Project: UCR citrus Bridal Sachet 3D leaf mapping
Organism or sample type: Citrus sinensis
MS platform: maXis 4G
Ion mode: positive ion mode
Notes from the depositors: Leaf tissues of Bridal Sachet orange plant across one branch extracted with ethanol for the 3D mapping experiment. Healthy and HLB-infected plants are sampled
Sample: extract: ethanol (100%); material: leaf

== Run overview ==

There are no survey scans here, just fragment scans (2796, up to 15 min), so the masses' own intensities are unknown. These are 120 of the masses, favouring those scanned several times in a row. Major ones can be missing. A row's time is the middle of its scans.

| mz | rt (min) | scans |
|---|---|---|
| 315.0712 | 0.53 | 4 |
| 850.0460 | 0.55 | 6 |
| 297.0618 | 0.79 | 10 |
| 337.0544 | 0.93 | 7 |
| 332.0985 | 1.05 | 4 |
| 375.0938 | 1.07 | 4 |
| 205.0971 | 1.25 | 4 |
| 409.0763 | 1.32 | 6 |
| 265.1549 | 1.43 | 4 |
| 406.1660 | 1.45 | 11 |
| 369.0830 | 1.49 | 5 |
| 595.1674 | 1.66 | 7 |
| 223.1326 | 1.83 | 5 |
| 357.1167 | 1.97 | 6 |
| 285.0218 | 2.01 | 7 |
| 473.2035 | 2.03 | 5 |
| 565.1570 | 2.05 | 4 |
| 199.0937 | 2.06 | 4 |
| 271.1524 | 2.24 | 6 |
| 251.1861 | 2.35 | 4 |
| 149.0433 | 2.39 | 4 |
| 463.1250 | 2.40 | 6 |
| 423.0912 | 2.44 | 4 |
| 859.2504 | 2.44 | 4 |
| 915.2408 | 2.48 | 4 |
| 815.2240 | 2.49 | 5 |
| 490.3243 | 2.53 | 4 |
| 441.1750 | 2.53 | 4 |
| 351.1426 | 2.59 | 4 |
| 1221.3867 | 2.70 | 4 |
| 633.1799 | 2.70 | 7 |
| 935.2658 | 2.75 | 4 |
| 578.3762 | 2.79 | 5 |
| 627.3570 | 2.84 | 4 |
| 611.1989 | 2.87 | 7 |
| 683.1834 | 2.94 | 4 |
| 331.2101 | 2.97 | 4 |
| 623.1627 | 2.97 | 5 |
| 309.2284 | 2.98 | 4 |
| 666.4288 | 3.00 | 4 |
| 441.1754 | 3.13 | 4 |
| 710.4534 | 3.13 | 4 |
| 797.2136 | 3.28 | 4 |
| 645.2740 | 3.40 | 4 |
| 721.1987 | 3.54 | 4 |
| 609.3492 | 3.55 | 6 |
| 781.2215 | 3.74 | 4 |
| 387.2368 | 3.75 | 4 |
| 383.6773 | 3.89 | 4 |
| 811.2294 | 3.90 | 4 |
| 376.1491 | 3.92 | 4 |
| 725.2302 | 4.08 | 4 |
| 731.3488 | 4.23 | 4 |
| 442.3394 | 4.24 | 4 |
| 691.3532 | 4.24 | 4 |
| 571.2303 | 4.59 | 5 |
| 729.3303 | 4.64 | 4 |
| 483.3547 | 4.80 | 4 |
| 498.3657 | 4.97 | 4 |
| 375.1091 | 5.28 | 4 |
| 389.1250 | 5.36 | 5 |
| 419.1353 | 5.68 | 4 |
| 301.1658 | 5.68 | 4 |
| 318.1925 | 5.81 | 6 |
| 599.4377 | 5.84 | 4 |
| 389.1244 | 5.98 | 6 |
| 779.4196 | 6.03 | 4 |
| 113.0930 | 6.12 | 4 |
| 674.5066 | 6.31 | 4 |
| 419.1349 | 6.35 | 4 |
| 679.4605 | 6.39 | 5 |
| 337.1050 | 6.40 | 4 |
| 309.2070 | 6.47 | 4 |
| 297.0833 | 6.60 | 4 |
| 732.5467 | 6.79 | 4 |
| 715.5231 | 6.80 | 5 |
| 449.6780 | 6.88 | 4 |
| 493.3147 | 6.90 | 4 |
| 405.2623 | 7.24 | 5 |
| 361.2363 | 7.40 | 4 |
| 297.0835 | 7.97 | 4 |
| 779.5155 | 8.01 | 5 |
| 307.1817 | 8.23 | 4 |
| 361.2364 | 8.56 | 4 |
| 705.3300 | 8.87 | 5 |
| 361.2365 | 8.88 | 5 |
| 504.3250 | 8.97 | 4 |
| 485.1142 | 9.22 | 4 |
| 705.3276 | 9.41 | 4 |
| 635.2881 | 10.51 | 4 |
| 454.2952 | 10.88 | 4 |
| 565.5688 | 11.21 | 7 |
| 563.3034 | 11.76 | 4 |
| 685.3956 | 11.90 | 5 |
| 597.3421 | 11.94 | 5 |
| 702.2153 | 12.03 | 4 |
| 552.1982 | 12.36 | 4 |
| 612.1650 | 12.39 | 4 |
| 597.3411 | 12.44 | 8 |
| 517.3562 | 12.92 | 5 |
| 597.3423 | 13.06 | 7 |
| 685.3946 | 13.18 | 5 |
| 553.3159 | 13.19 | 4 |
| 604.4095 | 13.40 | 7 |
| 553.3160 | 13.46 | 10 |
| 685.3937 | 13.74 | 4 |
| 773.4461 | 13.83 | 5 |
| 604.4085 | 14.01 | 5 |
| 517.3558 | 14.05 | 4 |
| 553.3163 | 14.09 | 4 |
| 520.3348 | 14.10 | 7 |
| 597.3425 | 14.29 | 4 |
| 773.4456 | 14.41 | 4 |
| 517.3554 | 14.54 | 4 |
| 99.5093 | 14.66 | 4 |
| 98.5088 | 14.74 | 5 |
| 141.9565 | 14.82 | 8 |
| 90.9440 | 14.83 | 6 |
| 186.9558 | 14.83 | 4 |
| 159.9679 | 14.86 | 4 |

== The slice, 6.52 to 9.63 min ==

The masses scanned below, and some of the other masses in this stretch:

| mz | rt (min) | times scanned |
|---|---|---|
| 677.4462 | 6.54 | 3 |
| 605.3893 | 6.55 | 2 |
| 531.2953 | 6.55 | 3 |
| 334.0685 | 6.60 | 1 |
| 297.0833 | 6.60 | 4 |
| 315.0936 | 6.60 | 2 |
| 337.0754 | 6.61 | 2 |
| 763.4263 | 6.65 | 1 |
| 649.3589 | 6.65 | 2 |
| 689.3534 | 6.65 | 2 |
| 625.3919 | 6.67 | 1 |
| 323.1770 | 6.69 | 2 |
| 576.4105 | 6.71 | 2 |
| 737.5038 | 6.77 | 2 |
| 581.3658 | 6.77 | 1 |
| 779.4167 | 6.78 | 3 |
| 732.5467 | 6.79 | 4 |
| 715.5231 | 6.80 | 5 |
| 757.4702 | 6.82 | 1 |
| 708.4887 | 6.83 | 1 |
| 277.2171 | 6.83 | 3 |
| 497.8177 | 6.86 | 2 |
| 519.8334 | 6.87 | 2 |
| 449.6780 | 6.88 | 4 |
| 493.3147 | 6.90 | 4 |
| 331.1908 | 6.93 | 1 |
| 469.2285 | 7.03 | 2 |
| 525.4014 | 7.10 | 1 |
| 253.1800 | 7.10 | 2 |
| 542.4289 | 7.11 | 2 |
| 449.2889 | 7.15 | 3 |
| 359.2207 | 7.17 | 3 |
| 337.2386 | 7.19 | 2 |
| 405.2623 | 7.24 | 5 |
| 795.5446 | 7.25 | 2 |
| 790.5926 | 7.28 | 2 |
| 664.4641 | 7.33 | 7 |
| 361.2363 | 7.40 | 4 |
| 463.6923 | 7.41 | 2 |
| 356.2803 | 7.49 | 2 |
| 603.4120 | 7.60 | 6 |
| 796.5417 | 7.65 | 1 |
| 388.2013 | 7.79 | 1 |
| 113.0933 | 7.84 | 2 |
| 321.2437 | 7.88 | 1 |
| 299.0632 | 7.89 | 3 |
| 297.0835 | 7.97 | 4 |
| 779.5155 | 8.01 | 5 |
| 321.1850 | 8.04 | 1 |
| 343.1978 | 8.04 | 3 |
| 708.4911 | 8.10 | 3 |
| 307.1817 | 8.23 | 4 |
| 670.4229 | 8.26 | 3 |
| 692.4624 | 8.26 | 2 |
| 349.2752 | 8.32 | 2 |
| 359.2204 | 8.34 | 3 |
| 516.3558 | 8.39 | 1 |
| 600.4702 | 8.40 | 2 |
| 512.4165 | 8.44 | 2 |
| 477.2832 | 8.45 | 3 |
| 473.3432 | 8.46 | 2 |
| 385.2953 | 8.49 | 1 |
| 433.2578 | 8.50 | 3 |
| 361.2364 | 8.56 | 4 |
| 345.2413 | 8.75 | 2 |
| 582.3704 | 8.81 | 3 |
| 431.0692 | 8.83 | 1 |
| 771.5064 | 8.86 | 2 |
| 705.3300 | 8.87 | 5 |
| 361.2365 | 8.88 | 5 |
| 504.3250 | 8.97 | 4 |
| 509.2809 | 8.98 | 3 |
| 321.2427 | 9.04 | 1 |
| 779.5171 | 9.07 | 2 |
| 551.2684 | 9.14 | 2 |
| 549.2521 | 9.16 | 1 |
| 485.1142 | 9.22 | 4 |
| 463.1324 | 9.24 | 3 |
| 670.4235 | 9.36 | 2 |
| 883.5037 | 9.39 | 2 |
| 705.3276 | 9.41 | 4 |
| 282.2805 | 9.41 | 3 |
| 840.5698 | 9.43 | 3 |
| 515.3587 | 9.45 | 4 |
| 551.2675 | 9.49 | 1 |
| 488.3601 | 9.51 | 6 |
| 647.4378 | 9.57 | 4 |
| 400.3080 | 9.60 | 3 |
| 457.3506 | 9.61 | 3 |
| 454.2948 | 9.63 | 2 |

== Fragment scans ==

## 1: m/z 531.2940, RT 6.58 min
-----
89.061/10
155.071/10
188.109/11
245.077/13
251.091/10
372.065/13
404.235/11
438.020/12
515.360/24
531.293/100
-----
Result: Small ions: 89.061 C4H9O2+.

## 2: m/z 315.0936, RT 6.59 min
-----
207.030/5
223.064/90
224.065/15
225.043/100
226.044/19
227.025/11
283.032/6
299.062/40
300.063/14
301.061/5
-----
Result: Likely siloxane background ion.

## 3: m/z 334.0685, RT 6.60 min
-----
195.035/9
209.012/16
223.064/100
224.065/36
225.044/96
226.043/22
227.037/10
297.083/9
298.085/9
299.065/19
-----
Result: Likely siloxane background ion.

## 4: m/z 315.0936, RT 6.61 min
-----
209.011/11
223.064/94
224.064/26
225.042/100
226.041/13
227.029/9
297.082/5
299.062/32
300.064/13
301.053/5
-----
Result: Likely siloxane background ion.

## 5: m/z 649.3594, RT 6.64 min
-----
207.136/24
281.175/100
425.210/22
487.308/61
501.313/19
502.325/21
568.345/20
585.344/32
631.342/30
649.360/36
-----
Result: Precursor loses CH2O2 + H2O to 585.344, C6H10O5 to 487.308.

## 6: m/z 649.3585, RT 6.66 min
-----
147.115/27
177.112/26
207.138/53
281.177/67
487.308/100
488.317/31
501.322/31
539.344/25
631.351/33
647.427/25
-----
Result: Precursor loses C6H10O5 to 487.308. Formula candidates: C36H49N4O7+, score 0.11.

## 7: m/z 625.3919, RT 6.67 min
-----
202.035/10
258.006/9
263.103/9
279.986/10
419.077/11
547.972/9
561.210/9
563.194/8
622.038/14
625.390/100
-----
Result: Composition C32H58NaO10+; not identified further. This ion alone may not settle the call.

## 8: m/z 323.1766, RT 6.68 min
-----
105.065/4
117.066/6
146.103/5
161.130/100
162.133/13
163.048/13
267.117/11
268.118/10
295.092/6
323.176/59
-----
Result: Composition C20H23N2O2+; not identified further. A better scan would help confirm this.

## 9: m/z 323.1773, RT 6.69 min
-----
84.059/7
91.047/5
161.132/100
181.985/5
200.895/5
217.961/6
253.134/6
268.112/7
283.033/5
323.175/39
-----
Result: Likely formula C20H22N2O2 ([M+H]+, ion C20H23N2O2+). A better scan would help confirm this.
Peak formulas, by exact mass: m/z 161.132 C12H17+; m/z 253.134 C16H17N2O+ (loss of C4H6O); m/z 323.175 precursor
Candidates for C20H22N2O2 [M+H]+, with the chance of each: N-[2-(4-tert-butylphenyl)ethyl]-2-cyano-4-hydroxybenzamide, CC(C)(C)c1ccc(CCNC(=O)c2ccc(O)cc2C#N)cc1 0.10; none of these 0.90

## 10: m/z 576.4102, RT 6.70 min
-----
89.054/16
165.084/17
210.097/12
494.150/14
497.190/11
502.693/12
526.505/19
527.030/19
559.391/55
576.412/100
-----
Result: Composition C30H58NO9+; not identified further. A better scan would help confirm this.

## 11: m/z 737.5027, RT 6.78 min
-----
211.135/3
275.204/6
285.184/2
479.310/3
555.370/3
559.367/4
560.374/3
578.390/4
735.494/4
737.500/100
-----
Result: Best ion formula, uncertain: C36H74NaO13+. This ion alone may not settle the call.

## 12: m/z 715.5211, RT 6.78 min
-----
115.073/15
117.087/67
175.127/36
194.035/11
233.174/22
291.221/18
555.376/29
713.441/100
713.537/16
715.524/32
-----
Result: Best ion formula, uncertain: C36H75O13+. A better scan would help confirm this. Much of the strong signal is not assigned to this ion.

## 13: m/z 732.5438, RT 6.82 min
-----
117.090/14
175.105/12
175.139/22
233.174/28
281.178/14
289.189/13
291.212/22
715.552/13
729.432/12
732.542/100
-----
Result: Best ion formula, uncertain: C36H78NO13+. This ion alone may not settle the call.

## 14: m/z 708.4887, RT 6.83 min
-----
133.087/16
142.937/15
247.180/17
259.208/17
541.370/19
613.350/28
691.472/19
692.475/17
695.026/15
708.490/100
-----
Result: Composition C36H70NO12+; not identified further. A better scan would help confirm this.

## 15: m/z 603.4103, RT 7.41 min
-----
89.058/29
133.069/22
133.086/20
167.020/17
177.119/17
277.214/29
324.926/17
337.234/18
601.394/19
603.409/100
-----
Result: Composition C32H59O10+; not identified further. A better scan would help confirm this. Much of the strong signal is not assigned to this ion.

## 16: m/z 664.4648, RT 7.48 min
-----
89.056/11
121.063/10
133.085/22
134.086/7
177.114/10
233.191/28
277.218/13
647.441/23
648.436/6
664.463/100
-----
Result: Composition C34H66NO11+; not identified further. Likely class: Benzene and substituted derivatives.
Peak formulas, by exact mass: m/z 121.063 C8H9O+; m/z 133.085 C6H13O3+; m/z 233.191 C16H25O+; m/z 277.218 C18H29O2+; m/z 664.463 precursor

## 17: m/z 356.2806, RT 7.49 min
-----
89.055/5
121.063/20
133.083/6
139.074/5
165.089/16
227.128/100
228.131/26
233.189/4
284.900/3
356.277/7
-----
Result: Likely formula C20H34O4 ([M+NH4]+, ion C20H38NO4+). Likely class: Benzene and substituted derivatives.
Peak formulas, by exact mass: m/z 121.063 C8H9O+; m/z 139.074 C8H11O2+; m/z 165.089 C10H13O2+; m/z 227.128 C12H19O4+; m/z 356.277 precursor
Candidates for C20H34O4 [M+NH4]+, with the chance of each: CC(C)(C)CC(C)(C)c1ccc(OCCOCCOCCO)cc1 0.56; none of these 0.44

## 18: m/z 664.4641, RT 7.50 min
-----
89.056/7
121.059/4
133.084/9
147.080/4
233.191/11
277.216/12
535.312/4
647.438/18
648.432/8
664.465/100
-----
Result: Composition C34H66NO11+; not identified further. Likely class: Benzene and substituted derivatives.
Peak formulas, by exact mass: m/z 133.084 C6H13O3+; m/z 147.080 C10H11O+; m/z 233.191 C16H25O+; m/z 277.216 C18H29O2+; m/z 535.312 C26H47O11+; m/z 647.438 C34H63O11+ (loss of NH3); m/z 648.432 C33H62NO11+ (loss of CH4); m/z 664.465 precursor

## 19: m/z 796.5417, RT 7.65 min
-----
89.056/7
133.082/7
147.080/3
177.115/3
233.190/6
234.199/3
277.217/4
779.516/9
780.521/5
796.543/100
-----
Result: Composition C40H78NO14+; not identified further.
Peak formulas, by exact mass: m/z 147.080 C10H11O+; m/z 233.190 C16H25O+; m/z 277.217 C18H29O2+; m/z 779.516 C40H75O14+ (loss of NH3); m/z 796.543 precursor

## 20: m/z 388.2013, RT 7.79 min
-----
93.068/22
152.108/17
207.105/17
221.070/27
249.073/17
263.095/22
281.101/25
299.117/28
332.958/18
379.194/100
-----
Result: Small ions: 152.108 C9H14NO+.

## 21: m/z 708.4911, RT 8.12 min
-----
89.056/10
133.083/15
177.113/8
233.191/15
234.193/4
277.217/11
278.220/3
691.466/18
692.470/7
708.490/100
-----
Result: Likely formula C36H66O12 ([M+NH4]+, ion C36H70NO12+).
Peak formulas, by exact mass: m/z 177.113 C8H17O4+; m/z 233.191 C16H25O+; m/z 277.217 C18H29O2+; m/z 691.466 C36H67O12+ (loss of NH3); m/z 708.490 precursor
Candidates for C36H66O12 [M+NH4]+, with the chance of each: Octoxynol-11, CC(C)(C)CC(C)(C)c1ccc(OCCOCCOCCOCCOCCOCCOCCOCCOCCOCCOCCO)cc1 0.51; CCCCCCCCc1ccc(OCCOCCOCCOCCOCCOCCOCCOCCOCCOCCOCCO)cc1 0.11; none of these 0.38

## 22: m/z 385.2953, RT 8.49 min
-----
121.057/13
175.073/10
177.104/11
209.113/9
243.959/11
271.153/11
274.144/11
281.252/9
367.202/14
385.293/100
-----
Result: Composition C20H42NaO5+; not identified further. This ion alone may not settle the call.

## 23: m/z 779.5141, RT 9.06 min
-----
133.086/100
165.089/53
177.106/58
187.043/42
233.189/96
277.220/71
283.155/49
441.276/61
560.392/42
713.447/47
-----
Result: Best ion formula, uncertain: C40H75O14+.

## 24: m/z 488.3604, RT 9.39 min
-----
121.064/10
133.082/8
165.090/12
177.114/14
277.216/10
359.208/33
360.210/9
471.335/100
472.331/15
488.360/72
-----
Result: Composition C26H50NO7+; not identified further. A better scan would help confirm this.

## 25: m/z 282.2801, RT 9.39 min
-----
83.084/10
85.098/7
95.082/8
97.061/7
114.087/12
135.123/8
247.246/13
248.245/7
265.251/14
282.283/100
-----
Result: No annotation.

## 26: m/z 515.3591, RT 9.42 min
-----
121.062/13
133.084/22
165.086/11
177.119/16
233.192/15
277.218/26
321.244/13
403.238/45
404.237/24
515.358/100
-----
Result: Best ion formula, uncertain: C28H51O8+. A better scan would help confirm this.

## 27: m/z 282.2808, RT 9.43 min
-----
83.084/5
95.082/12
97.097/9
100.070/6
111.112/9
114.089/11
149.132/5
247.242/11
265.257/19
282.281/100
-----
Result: Best ion formula, uncertain: C18H36NO+. A better scan would help confirm this.

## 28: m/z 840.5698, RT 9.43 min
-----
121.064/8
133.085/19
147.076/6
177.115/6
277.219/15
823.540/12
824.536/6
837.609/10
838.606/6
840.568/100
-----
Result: Best ion formula, uncertain: C42H82NO15+. A better scan would help confirm this.

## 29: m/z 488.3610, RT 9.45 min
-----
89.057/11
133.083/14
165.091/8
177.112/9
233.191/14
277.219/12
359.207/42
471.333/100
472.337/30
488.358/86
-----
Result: [M+NH4]+ of C26H46O7, probably CC(C)(C)CC(C)(C)c1ccc(OCCOCCOCCOCCOCCOCCO)cc1. Likely class: Benzene and substituted derivatives.
Peak formulas, by exact mass: m/z 165.091 C10H13O2+; m/z 233.191 C16H25O+ (*CCOc1ccc(C(C)(C)CC(C)(C)C)cc1); m/z 359.207 C18H31O7+ (*c1ccc(OCCOCCOCCOCCOCCOCCO)cc1); m/z 471.333 C26H47O7+ (loss of NH3); m/z 488.358 precursor
Candidates for C26H46O7 [M+NH4]+, with the chance of each: CC(C)(C)CC(C)(C)c1ccc(OCCOCCOCCOCCOCCOCCO)cc1 0.74; none of these 0.26

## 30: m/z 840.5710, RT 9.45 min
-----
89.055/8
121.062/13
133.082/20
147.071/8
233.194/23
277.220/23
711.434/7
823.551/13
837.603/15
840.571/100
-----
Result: Best ion formula, uncertain: C42H82NO15+. A better scan would help confirm this.

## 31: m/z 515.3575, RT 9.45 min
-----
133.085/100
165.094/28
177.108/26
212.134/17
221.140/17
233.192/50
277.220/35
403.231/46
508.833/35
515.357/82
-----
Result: Best ion formula, uncertain: C28H51O8+.

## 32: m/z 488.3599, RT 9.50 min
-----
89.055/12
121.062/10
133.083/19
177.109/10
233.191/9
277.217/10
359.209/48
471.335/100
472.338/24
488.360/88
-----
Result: [M+NH4]+ of C26H46O7, probably CC(C)(C)CC(C)(C)c1ccc(OCCOCCOCCOCCOCCOCCO)cc1. Likely class: Benzene and substituted derivatives.
Peak formulas, by exact mass: m/z 233.191 C16H25O+ (*CCOc1ccc(C(C)(C)CC(C)(C)C)cc1); m/z 359.209 C18H31O7+ (*c1ccc(OCCOCCOCCOCCOCCOCCO)cc1); m/z 471.335 C26H47O7+ (loss of NH3); m/z 488.360 precursor
Candidates for C26H46O7 [M+NH4]+, with the chance of each: CC(C)(C)CC(C)(C)c1ccc(OCCOCCOCCOCCOCCOCCO)cc1 0.75; none of these 0.25

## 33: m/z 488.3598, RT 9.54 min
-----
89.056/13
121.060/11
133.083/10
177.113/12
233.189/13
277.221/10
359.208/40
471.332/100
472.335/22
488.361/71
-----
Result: [M+NH4]+ of C26H46O7, probably CC(C)(C)CC(C)(C)c1ccc(OCCOCCOCCOCCOCCOCCO)cc1. Likely class: Benzene and substituted derivatives.
Peak formulas, by exact mass: m/z 233.189 C16H25O+ (*CCOc1ccc(C(C)(C)CC(C)(C)C)cc1); m/z 359.208 C18H31O7+ (*c1ccc(OCCOCCOCCOCCOCCOCCO)cc1); m/z 471.332 C26H47O7+ (loss of NH3); m/z 488.361 precursor
Candidates for C26H46O7 [M+NH4]+, with the chance of each: CC(C)(C)CC(C)(C)c1ccc(OCCOCCOCCOCCOCCOCCO)cc1 0.75; none of these 0.25

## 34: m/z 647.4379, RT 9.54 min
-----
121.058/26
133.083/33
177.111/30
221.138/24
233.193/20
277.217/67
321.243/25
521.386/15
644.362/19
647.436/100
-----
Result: Best ion formula, uncertain: C34H63O11+.

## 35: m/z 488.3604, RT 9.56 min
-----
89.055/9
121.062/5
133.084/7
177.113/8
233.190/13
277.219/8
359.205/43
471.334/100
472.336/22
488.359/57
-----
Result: [M+NH4]+ of C26H46O7, probably CC(C)(C)CC(C)(C)c1ccc(OCCOCCOCCOCCOCCOCCO)cc1. Likely class: Benzene and substituted derivatives.
Peak formulas, by exact mass: m/z 233.190 C16H25O+ (*CCOc1ccc(C(C)(C)CC(C)(C)C)cc1); m/z 359.205 C18H31O7+ (*c1ccc(OCCOCCOCCOCCOCCOCCO)cc1); m/z 471.334 C26H47O7+ (loss of NH3); m/z 488.359 precursor
Candidates for C26H46O7 [M+NH4]+, with the chance of each: CC(C)(C)CC(C)(C)c1ccc(OCCOCCOCCOCCOCCOCCO)cc1 0.75; none of these 0.25

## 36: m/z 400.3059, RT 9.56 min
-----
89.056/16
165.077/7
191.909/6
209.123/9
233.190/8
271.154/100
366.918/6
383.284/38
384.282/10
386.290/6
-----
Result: Composition C22H42NO5+; not identified further. A better scan would help confirm this.
Peak formulas, by exact mass: m/z 271.154 C14H23O5+; m/z 386.290 C21H40NO5+ (loss of CH2)

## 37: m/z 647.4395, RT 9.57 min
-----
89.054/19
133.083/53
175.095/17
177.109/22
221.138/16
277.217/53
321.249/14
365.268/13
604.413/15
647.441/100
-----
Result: Best ion formula, uncertain: C34H63O11+. A better scan would help confirm this.

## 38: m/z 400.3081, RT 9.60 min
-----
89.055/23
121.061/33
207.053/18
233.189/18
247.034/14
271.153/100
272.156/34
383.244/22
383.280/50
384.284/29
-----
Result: Composition C22H42NO5+; not identified further. A better scan would help confirm this.

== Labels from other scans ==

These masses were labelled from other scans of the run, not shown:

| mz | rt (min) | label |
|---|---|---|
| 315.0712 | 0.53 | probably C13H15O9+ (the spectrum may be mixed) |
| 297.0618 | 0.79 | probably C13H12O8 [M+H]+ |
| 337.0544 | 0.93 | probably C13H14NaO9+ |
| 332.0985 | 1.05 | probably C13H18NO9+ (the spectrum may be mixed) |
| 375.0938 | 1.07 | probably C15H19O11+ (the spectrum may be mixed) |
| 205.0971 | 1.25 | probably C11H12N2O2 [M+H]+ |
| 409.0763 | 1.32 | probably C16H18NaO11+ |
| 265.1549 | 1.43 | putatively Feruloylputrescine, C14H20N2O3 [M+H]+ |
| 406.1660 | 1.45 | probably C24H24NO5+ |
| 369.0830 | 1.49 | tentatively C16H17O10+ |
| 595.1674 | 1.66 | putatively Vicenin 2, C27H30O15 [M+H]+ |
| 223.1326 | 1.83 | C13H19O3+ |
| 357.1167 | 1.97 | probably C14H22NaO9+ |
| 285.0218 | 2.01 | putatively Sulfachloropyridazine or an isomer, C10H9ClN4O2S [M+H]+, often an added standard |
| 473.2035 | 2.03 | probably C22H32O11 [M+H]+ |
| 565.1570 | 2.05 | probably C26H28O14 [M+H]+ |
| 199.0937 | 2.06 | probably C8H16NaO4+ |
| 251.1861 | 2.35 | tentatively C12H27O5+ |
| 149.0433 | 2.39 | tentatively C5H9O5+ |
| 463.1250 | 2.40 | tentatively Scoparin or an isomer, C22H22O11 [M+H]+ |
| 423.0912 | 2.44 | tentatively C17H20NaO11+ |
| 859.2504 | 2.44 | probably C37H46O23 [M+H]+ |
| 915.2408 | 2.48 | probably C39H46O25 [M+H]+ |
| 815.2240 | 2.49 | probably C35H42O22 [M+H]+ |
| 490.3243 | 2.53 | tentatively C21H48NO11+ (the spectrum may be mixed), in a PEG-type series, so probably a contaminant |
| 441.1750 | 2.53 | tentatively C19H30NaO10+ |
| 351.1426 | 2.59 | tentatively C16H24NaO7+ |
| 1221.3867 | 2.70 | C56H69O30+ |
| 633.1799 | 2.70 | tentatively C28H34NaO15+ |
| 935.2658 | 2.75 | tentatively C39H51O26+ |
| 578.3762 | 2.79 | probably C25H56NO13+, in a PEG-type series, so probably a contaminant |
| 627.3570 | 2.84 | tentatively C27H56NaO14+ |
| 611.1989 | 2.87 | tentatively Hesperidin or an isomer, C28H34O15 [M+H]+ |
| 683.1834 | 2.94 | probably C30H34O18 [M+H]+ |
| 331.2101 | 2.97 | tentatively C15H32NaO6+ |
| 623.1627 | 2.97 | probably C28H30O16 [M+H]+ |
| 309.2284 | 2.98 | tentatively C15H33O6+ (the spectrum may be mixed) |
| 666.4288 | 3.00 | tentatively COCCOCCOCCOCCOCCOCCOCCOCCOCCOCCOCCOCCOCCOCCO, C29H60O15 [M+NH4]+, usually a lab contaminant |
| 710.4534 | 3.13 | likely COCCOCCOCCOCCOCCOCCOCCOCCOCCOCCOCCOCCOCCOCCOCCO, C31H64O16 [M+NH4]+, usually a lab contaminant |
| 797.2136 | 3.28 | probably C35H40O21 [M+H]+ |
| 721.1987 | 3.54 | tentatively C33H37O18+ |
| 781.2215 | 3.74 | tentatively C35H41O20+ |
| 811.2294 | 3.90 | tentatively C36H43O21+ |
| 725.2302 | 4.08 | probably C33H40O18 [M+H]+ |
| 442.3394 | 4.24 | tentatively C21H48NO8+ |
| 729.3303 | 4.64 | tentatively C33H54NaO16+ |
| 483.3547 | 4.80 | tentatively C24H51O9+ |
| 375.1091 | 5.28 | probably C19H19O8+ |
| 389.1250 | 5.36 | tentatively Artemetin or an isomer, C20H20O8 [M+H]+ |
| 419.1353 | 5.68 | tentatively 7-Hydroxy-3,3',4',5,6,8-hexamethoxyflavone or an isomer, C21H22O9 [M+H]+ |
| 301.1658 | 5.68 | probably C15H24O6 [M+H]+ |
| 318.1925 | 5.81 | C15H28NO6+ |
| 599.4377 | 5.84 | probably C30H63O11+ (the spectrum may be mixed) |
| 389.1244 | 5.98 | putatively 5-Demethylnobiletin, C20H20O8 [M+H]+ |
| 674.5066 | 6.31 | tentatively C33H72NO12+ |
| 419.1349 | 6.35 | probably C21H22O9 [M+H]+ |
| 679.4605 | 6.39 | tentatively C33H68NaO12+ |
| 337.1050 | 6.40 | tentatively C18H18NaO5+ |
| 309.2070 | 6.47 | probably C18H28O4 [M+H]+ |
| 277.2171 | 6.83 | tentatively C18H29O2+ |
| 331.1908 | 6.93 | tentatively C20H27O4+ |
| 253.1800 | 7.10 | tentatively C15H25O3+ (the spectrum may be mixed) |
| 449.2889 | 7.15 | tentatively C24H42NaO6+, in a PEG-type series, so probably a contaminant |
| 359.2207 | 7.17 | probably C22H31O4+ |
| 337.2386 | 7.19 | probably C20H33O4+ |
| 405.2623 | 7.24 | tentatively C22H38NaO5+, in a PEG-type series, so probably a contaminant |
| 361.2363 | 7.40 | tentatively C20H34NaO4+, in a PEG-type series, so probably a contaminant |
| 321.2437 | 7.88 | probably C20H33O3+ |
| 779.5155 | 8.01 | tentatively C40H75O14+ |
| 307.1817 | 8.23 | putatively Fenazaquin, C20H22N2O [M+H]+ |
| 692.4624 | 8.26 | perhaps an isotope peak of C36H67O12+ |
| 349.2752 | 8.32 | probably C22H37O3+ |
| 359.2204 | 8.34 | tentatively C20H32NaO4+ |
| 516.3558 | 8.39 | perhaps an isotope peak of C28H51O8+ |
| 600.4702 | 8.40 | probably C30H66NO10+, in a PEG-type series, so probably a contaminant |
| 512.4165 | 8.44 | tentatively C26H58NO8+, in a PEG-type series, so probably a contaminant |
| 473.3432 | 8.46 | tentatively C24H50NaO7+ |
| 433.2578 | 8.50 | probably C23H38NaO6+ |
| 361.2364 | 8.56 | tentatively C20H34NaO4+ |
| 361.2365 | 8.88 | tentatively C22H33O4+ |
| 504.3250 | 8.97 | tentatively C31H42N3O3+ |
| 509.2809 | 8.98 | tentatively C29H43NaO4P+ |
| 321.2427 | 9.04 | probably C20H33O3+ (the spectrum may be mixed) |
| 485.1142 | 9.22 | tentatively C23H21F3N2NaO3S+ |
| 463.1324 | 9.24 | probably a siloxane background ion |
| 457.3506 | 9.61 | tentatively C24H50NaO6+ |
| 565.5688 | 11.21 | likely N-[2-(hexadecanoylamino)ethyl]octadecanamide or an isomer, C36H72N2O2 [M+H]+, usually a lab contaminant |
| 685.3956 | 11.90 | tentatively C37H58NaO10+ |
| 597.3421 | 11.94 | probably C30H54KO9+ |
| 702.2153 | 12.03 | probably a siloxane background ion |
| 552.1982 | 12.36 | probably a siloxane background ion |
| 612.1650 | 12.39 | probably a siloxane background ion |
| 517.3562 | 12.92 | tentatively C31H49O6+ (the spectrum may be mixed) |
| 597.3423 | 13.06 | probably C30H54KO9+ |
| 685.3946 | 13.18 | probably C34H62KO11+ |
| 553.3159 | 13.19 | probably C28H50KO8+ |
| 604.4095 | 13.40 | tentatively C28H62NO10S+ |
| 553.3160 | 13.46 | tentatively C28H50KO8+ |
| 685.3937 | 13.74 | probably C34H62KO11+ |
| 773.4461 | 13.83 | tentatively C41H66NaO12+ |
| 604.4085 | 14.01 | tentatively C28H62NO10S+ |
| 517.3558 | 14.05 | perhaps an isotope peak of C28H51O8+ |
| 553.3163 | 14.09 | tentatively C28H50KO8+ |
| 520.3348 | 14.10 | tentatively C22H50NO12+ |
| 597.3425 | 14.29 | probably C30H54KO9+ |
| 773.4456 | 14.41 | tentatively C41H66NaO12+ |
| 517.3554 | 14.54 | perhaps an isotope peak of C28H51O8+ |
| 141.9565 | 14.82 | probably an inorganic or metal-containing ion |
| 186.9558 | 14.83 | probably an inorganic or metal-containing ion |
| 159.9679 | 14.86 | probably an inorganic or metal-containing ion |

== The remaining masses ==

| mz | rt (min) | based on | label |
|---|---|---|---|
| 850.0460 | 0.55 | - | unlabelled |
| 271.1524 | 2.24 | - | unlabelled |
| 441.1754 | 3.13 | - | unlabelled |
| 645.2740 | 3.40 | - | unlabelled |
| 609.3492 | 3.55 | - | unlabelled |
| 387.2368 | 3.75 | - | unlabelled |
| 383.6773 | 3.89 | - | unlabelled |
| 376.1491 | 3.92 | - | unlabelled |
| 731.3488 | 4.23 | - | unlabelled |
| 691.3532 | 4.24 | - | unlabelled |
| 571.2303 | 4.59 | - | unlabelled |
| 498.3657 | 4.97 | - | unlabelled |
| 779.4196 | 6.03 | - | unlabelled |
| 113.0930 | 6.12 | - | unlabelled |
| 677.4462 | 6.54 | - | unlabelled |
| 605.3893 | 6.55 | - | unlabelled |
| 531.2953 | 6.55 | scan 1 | unlabelled |
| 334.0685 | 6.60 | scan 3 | probably a siloxane background ion |
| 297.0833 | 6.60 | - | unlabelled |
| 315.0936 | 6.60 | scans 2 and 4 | probably a siloxane background ion |
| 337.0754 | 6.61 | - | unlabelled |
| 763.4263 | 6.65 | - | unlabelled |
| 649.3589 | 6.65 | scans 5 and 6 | unlabelled |
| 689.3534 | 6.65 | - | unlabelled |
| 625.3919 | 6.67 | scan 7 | probably C32H58NaO10+, in a PEG-type series, so probably a contaminant |
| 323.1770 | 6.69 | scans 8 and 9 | probably C20H22N2O2 [M+H]+ |
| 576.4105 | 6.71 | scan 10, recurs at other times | probably C30H58NO9+ (perhaps background, or a peak's tail) |
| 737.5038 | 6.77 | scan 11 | tentatively C36H74NaO13+ |
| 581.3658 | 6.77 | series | probably a PEG-type polymer or detergent, one of a series 44.026 Da apart in neutral mass |
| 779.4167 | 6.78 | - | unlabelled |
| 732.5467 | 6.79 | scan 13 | tentatively C36H78NO13+ |
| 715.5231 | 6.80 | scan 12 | tentatively C36H75O13+ (the spectrum may be mixed) |
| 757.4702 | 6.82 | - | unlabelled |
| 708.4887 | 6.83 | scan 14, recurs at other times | probably C36H70NO12+ (perhaps background, or a peak's tail) |
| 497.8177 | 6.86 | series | probably a PEG-type polymer or detergent, one of a series 44.026 Da apart in neutral mass |
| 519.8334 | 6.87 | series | probably a PEG-type polymer or detergent, one of a series 44.026 Da apart in neutral mass |
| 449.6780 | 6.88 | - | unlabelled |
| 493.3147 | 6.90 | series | probably a PEG-type polymer or detergent, one of a series 44.026 Da apart in neutral mass |
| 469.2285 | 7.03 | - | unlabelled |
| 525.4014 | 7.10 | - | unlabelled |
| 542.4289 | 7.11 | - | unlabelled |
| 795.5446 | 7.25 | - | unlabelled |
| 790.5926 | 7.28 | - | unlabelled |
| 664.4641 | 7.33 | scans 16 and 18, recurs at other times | C34H66NO11+ (perhaps background, or a peak's tail) |
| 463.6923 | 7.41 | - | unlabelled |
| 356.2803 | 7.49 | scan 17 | probably C20H34O4 [M+NH4]+ |
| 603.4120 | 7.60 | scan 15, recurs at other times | probably C32H59O10+ (the spectrum may be mixed) (perhaps background, or a peak's tail) |
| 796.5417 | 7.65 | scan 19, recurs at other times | C40H78NO14+ (perhaps background, or a peak's tail) |
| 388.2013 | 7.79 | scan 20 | unlabelled |
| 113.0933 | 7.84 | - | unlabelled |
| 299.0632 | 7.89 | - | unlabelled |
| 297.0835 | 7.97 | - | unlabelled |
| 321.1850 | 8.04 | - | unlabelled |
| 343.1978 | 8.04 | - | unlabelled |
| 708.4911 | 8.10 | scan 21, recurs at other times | probably C36H66O12 [M+NH4]+ (perhaps background, or a peak's tail) |
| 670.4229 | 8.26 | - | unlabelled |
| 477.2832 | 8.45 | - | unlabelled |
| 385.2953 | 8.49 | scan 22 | probably C20H42NaO5+ |
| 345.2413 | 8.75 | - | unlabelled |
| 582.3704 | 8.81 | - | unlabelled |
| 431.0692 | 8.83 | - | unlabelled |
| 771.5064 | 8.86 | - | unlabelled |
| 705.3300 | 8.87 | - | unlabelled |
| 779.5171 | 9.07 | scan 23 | tentatively C40H75O14+ |
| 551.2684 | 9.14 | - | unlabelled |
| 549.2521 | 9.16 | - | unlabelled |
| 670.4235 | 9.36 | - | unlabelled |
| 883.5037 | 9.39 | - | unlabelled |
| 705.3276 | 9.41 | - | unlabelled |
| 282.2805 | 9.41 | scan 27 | tentatively C18H36NO+ |
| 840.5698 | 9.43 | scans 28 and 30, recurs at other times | tentatively C42H82NO15+ (perhaps background, or a peak's tail) |
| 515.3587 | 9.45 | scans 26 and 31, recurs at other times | tentatively C28H51O8+ (perhaps background, or a peak's tail) |
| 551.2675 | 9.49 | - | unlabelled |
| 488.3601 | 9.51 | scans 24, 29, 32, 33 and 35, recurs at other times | likely CC(C)(C)CC(C)(C)c1ccc(OCCOCCOCCOCCOCCOCCO)cc1, C26H46O7 [M+NH4]+, usually a lab contaminant (perhaps background, or a peak's tail) |
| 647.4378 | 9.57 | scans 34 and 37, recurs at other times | tentatively C34H63O11+ (perhaps background, or a peak's tail) |
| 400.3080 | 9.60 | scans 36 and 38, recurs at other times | probably C22H42NO5+ (perhaps background, or a peak's tail) |
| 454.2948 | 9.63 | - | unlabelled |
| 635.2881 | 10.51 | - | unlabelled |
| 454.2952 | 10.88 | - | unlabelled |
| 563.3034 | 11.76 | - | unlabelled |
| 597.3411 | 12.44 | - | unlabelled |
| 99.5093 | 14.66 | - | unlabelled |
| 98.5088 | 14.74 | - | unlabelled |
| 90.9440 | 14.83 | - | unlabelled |